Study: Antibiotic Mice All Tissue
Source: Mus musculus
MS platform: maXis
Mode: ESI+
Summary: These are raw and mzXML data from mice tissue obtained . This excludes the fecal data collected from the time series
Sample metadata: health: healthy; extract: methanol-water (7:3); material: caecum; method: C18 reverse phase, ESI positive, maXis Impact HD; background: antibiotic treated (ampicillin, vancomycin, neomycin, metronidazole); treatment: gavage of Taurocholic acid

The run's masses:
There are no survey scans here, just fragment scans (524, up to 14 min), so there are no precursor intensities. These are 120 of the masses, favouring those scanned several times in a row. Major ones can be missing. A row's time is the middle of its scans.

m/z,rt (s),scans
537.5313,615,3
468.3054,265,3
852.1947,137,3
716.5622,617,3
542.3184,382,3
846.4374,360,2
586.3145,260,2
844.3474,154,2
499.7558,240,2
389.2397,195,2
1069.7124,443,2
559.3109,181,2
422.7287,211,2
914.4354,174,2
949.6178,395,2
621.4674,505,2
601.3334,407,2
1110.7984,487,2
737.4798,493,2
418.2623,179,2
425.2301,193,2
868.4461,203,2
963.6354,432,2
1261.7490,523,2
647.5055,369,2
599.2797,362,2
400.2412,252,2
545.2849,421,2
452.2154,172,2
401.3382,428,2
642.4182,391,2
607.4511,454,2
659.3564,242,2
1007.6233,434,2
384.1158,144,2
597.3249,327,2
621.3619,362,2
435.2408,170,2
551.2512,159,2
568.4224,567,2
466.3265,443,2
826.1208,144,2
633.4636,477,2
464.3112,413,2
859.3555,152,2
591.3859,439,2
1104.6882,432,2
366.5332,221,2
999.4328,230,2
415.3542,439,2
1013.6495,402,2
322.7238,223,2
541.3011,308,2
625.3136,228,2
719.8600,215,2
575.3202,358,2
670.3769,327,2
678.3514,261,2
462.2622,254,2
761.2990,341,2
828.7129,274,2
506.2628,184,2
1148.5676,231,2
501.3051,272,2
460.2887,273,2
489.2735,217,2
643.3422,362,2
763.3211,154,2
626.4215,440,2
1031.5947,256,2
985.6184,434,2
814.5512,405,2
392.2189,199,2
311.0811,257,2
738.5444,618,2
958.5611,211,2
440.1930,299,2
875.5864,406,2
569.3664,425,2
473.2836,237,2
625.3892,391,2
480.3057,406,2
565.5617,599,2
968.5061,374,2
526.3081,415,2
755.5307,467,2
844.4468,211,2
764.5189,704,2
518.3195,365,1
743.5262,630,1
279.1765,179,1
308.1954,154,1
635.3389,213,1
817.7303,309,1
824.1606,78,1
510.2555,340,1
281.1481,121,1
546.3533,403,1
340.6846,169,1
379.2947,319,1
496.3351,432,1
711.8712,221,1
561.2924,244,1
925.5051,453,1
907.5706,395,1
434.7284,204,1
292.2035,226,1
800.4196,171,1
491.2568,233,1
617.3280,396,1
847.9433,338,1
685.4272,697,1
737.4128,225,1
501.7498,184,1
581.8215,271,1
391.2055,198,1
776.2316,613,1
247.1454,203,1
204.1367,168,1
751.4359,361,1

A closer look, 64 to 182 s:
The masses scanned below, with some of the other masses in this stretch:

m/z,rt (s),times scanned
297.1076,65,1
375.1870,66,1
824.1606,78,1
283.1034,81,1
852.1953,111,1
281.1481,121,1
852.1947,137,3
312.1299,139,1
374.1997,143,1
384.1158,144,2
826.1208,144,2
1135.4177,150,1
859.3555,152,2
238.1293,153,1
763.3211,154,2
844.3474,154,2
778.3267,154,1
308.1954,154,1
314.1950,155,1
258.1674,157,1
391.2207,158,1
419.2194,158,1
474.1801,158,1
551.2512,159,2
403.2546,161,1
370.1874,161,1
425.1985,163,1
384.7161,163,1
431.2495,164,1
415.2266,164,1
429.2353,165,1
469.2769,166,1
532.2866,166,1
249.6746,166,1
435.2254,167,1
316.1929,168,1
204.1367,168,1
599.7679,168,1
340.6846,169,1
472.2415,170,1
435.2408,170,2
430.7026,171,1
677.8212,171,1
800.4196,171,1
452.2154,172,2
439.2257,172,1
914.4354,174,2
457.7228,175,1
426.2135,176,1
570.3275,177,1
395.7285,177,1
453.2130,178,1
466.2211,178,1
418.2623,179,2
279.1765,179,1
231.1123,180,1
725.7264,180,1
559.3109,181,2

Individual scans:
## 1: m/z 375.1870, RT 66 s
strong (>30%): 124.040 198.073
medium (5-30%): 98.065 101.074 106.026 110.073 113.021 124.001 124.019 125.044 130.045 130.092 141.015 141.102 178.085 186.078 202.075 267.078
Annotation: Tentative composition C15H27N4O7+. This spectrum alone may not be enough to confirm it. Estimated probability 0.71.
Annotated peaks: m/z 141.102 C7H13N2O+; m/z 124.040 C6H6NO2+

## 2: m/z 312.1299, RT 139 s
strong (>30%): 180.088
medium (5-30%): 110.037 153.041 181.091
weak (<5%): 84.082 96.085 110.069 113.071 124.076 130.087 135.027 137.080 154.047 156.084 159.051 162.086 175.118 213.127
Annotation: [M+H]+ of C12H17N5O5, probably N2,N2-Dimethylguanosine, CN(C)c1nc2c(ncn2C2OC(CO)C(O)C2O)c(=O)[nH]1. Estimated probability 0.83.
Ranked candidates for C12H17N5O5 [M+H]+: N2,N2-Dimethylguanosine, CN(C)c1nc2c(ncn2C2OC(CO)C(O)C2O)c(=O)[nH]1 0.83; not listed 0.17
Annotated peaks: m/z 180.088 C7H10N5O+ loss of C5H8O4; m/z 153.041 C5H5N4O2+ loss of C7H13NO3; m/z 110.037 C6H6O2+•

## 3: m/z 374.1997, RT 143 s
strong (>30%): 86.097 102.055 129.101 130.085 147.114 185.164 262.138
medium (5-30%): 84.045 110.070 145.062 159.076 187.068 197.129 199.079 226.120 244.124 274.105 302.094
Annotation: By mass alone: 102.055 C4H8NO2+, 86.097 C5H12N+, 84.045 C4H6NO+. Commonly read as 86.097 (leucine or isoleucine immonium), 84.045 (glutamate or glutamine fragment), though other structures fit.

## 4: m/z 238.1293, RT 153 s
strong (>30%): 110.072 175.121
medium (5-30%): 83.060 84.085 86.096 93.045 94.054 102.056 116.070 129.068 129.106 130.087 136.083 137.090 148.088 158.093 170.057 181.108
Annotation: By mass alone: 130.087 C6H12NO2+, 116.070 C5H10NO2+, 102.056 C4H8NO2+, 86.096 C5H12N+, 83.060 C4H7N2+. Commonly read as 86.096 (leucine or isoleucine immonium), though other structures fit.

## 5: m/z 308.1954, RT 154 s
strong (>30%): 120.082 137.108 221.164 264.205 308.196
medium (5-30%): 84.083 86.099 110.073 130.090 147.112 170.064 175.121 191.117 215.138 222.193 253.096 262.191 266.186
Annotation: Likely formula C16H25N3O3 ([M+H]+, ion C16H26N3O3+). A better scan would help confirm this. Estimated probability 0.82.
Annotated peaks: m/z 308.196 precursor; m/z 266.186 C14H24N3O2+ loss of C2H2O; m/z 264.205 C15H26N3O+ loss of CO2; m/z 262.191 C15H24N3O+ loss of CH2O2; m/z 221.164 C13H21N2O+ loss of C3H5NO2; m/z 215.138 C10H19N2O3+ loss of C6H7N; m/z 191.117 C11H15N2O+ loss of C5H11NO2; m/z 175.121 C11H15N2+ loss of C5H11NO3; m/z 147.112 C6H15N2O2+ loss of C10H11NO; m/z 120.082 C8H10N+ loss of C8H16N2O3

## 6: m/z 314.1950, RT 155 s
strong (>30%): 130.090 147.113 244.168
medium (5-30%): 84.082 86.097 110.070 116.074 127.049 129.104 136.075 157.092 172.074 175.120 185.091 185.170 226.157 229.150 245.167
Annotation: Tentative composition C16H28NO5+. This spectrum alone may not be enough to confirm it. Some main peaks are unassigned, so the spectrum may be mixed.

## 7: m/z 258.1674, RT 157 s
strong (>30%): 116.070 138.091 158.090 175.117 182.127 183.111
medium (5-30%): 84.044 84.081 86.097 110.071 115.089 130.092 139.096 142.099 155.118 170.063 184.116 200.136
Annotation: By mass alone: 86.097 C5H12N+. Commonly read as 86.097 (leucine or isoleucine immonium), though other structures fit.

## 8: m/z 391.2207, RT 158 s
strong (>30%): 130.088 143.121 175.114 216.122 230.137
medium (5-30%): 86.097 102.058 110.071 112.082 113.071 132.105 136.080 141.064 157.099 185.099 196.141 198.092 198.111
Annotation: By mass alone: 113.071 C5H9N2O+, 86.097 C5H12N+. Commonly read as 86.097 (leucine or isoleucine immonium), though other structures fit.

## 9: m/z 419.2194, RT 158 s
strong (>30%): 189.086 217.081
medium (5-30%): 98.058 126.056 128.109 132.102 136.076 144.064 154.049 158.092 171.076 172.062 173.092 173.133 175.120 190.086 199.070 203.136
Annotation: By mass alone: 173.133 C13H17+.

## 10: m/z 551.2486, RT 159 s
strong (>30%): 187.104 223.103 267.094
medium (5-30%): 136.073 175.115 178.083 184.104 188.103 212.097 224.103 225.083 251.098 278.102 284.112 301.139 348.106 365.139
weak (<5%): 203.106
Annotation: Likely formula C24H34N6O9 ([M+H]+, ion C24H35N6O9+). Estimated probability 0.92. Class: Polypeptides.
Ranked candidates for C24H34N6O9 [M+H]+: CC(NC(=O)C1CCCN1C(=O)C(CC(N)=O)NC(=O)C(Cc1ccc(O)cc1)NC(=O)C(N)CO)C(=O)O (in silico) 0.22; not listed 0.78
Annotated peaks: m/z 348.106 C17H18NO7+; m/z 267.094 C7H15N4O7+; m/z 251.098 C7H15N4O6+; m/z 225.083 C5H13N4O6+; m/z 223.103 C6H15N4O5+; m/z 203.106 C13H15O2+; m/z 188.103 C7H14N3O3+; m/z 178.083 C5H12N3O4+

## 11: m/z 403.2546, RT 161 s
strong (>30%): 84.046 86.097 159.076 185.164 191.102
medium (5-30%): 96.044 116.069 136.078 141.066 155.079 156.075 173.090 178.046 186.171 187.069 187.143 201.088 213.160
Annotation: Likely formula C18H34N4O6 ([M+H]+, ion C18H35N4O6+). Estimated probability 0.85. Class: Polypeptides.
Ranked candidates for C18H34N4O6 [M+H]+: CC(C)CC(N)C(=O)NC(C(=O)NC(C(=O)NC(C)C(=O)O)C(C)O)C(C)C (in silico) 0.11; not listed 0.89
Annotated peaks: m/z 213.160 C11H21N2O2+ loss of C7H14N2O4; m/z 201.088 C8H13N2O4+; m/z 191.102 C7H15N2O4+; m/z 187.143 C9H19N2O2+; m/z 185.164 C10H21N2O+; m/z 178.046 C4H8N3O5+; m/z 159.076 C6H11N2O3+; m/z 141.066 C6H9N2O2+; m/z 96.044 C5H6NO+; m/z 86.097 C5H12N+

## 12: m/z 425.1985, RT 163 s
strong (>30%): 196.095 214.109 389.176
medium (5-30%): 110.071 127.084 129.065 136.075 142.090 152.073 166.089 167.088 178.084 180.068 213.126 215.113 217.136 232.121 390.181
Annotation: Precursor loses 2 H2O to 389.176. By mass alone: 129.065 C5H9N2O2+.

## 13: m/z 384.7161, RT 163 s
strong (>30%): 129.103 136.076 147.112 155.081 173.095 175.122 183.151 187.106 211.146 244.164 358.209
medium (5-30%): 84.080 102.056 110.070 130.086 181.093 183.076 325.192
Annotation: By mass alone: 147.112 C6H15N2O2+, 102.056 C4H8NO2+, 84.080 C5H10N+. Commonly read as 84.080 (lysine or pipecolate immonium), though other structures fit.

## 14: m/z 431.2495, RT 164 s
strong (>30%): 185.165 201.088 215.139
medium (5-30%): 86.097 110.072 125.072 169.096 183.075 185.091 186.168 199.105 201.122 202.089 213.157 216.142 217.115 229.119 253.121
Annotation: By mass alone: 86.097 C5H12N+. Commonly read as 86.097 (leucine or isoleucine immonium), though other structures fit.

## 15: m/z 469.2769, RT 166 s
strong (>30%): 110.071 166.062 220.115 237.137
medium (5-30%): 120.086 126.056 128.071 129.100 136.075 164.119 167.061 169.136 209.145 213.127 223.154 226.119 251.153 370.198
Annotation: Tentative composition C21H37N6O6+. Estimated probability 0.59.
Annotated peaks: m/z 370.198 C17H28N3O6+ loss of C4H9N3; m/z 251.153 C17H19N2+; m/z 237.137 C16H17N2+; m/z 213.127 C15H17O+; m/z 166.062 C7H8N3O2+; m/z 164.119 C11H16O+•; m/z 136.075 C8H10NO+; m/z 128.071 C6H10NO2+; m/z 110.071 C5H8N3+

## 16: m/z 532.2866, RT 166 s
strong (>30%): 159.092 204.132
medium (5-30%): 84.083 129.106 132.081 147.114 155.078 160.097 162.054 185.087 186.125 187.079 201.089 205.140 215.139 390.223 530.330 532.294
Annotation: Tentative composition C25H38N7O6+. Estimated probability 0.55.
Ranked candidates for C25H37N7O6 [M+H]+: CC(N)C(=O)NC(C)C(=O)NC(Cc1c[nH]c2ccccc12)C(=O)NCC(=O)NC(CCCCN)C(=O)O 0.16; not listed 0.84
Annotated peaks: m/z 390.223 C18H28N7O3+ loss of C7H10O3; m/z 215.139 C10H19N2O3+; m/z 205.140 C6H17N6O2+; m/z 162.054 C9H8NO2+; m/z 159.092 C10H11N2+; m/z 132.081 C9H10N+

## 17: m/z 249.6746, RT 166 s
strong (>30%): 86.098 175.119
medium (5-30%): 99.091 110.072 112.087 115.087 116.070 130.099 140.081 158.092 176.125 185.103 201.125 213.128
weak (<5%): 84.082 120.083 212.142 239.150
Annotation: Unassigned.

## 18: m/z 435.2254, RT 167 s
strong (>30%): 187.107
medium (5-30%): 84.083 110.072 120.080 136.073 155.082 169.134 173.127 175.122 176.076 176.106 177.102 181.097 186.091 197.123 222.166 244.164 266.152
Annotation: By mass alone: 169.134 C9H17N2O+.

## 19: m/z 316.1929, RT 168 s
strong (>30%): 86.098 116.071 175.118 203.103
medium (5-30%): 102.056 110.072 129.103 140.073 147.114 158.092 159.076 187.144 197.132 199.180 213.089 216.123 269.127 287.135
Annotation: By mass alone: 116.071 C5H10NO2+, 102.056 C4H8NO2+.

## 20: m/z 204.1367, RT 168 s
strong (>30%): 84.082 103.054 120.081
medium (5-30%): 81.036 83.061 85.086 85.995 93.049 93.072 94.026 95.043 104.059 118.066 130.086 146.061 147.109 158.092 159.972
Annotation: By mass alone: 120.081 C8H10N+, 103.054 C8H7+, 83.061 C4H7N2+. Commonly read as 120.081 (phenylalanine immonium), though other structures fit.

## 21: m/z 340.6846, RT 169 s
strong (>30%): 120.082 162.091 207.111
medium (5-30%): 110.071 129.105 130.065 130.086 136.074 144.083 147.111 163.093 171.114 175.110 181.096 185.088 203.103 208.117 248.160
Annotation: By mass alone: 130.065 C9H8N+, 120.082 C8H10N+. Commonly read as 120.082 (phenylalanine immonium), though other structures fit.

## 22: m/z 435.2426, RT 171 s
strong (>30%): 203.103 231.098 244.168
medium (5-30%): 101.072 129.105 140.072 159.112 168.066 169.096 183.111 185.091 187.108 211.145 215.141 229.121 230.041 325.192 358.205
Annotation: Likely magnesium adduct ion: MgC15H38N3O8Na+. Estimated probability 0.59.

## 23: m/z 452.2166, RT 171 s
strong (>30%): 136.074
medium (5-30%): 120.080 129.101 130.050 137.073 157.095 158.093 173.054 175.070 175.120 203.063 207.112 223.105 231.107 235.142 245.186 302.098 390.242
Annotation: By mass alone: 173.054 C6H9N2O4+, 130.050 C5H8NO3+.

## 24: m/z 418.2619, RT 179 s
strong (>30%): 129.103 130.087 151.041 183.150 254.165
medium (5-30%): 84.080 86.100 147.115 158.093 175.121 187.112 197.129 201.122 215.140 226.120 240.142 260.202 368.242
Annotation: By mass alone: 130.087 C6H12NO2+, 129.103 C6H13N2O+, 84.080 C5H10N+. Commonly read as 84.080 (lysine or pipecolate immonium), though other structures fit.

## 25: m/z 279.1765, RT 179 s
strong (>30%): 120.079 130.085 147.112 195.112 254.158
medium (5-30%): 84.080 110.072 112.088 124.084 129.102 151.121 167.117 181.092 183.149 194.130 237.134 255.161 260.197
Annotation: By mass alone: 147.112 C6H15N2O2+, 84.080 C5H10N+. Commonly read as 84.080 (lysine or pipecolate immonium), though other structures fit.

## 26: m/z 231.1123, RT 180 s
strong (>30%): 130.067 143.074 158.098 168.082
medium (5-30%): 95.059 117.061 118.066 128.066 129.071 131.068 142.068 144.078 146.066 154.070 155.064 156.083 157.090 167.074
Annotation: Composition C13H15N2O2+; not identified further. A better scan would help confirm this.

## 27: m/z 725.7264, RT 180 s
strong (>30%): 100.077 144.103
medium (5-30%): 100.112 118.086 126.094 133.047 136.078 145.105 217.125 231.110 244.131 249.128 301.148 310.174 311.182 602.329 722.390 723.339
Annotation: By mass alone: 118.086 C5H12NO2+, 100.112 C6H14N+.

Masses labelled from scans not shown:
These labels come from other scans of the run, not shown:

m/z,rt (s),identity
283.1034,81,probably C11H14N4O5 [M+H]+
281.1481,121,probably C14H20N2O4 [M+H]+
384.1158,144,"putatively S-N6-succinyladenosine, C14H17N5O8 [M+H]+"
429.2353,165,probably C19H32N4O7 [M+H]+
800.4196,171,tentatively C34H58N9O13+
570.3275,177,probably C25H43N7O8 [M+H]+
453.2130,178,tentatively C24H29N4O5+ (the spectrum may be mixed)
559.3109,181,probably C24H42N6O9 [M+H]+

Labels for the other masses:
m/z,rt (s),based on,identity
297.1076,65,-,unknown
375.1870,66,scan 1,tentatively C15H27N4O7+
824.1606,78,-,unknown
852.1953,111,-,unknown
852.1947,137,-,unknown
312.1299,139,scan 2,"likely N2,N2-Dimethylguanosine, C12H17N5O5 [M+H]+"
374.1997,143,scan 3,unknown
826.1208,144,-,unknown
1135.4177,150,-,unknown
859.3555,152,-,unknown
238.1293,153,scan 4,unknown
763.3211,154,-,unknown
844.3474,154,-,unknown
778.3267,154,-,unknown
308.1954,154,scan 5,probably C16H25N3O3 [M+H]+
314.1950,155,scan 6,tentatively C16H28NO5+ (the spectrum may be mixed)
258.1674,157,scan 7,unknown
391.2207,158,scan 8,unknown
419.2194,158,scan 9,unknown
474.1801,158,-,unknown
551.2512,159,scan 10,probably C24H34N6O9 [M+H]+
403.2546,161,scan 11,probably C18H34N4O6 [M+H]+
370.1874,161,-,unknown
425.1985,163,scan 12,unknown
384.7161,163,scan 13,unknown
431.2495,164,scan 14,unknown
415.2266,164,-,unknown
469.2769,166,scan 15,tentatively C21H37N6O6+
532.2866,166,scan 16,tentatively C25H38N7O6+
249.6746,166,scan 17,unknown
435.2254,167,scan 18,unknown
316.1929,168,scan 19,unknown
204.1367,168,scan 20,unknown
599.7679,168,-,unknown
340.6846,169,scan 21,unknown
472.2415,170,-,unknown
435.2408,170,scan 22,probably a magnesium adduct ion
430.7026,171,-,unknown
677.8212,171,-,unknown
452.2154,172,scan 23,unknown
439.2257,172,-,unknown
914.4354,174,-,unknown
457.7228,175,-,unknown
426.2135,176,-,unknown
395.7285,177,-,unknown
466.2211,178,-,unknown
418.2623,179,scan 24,unknown
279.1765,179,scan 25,unknown
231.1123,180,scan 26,probably C13H15N2O2+
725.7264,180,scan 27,unknown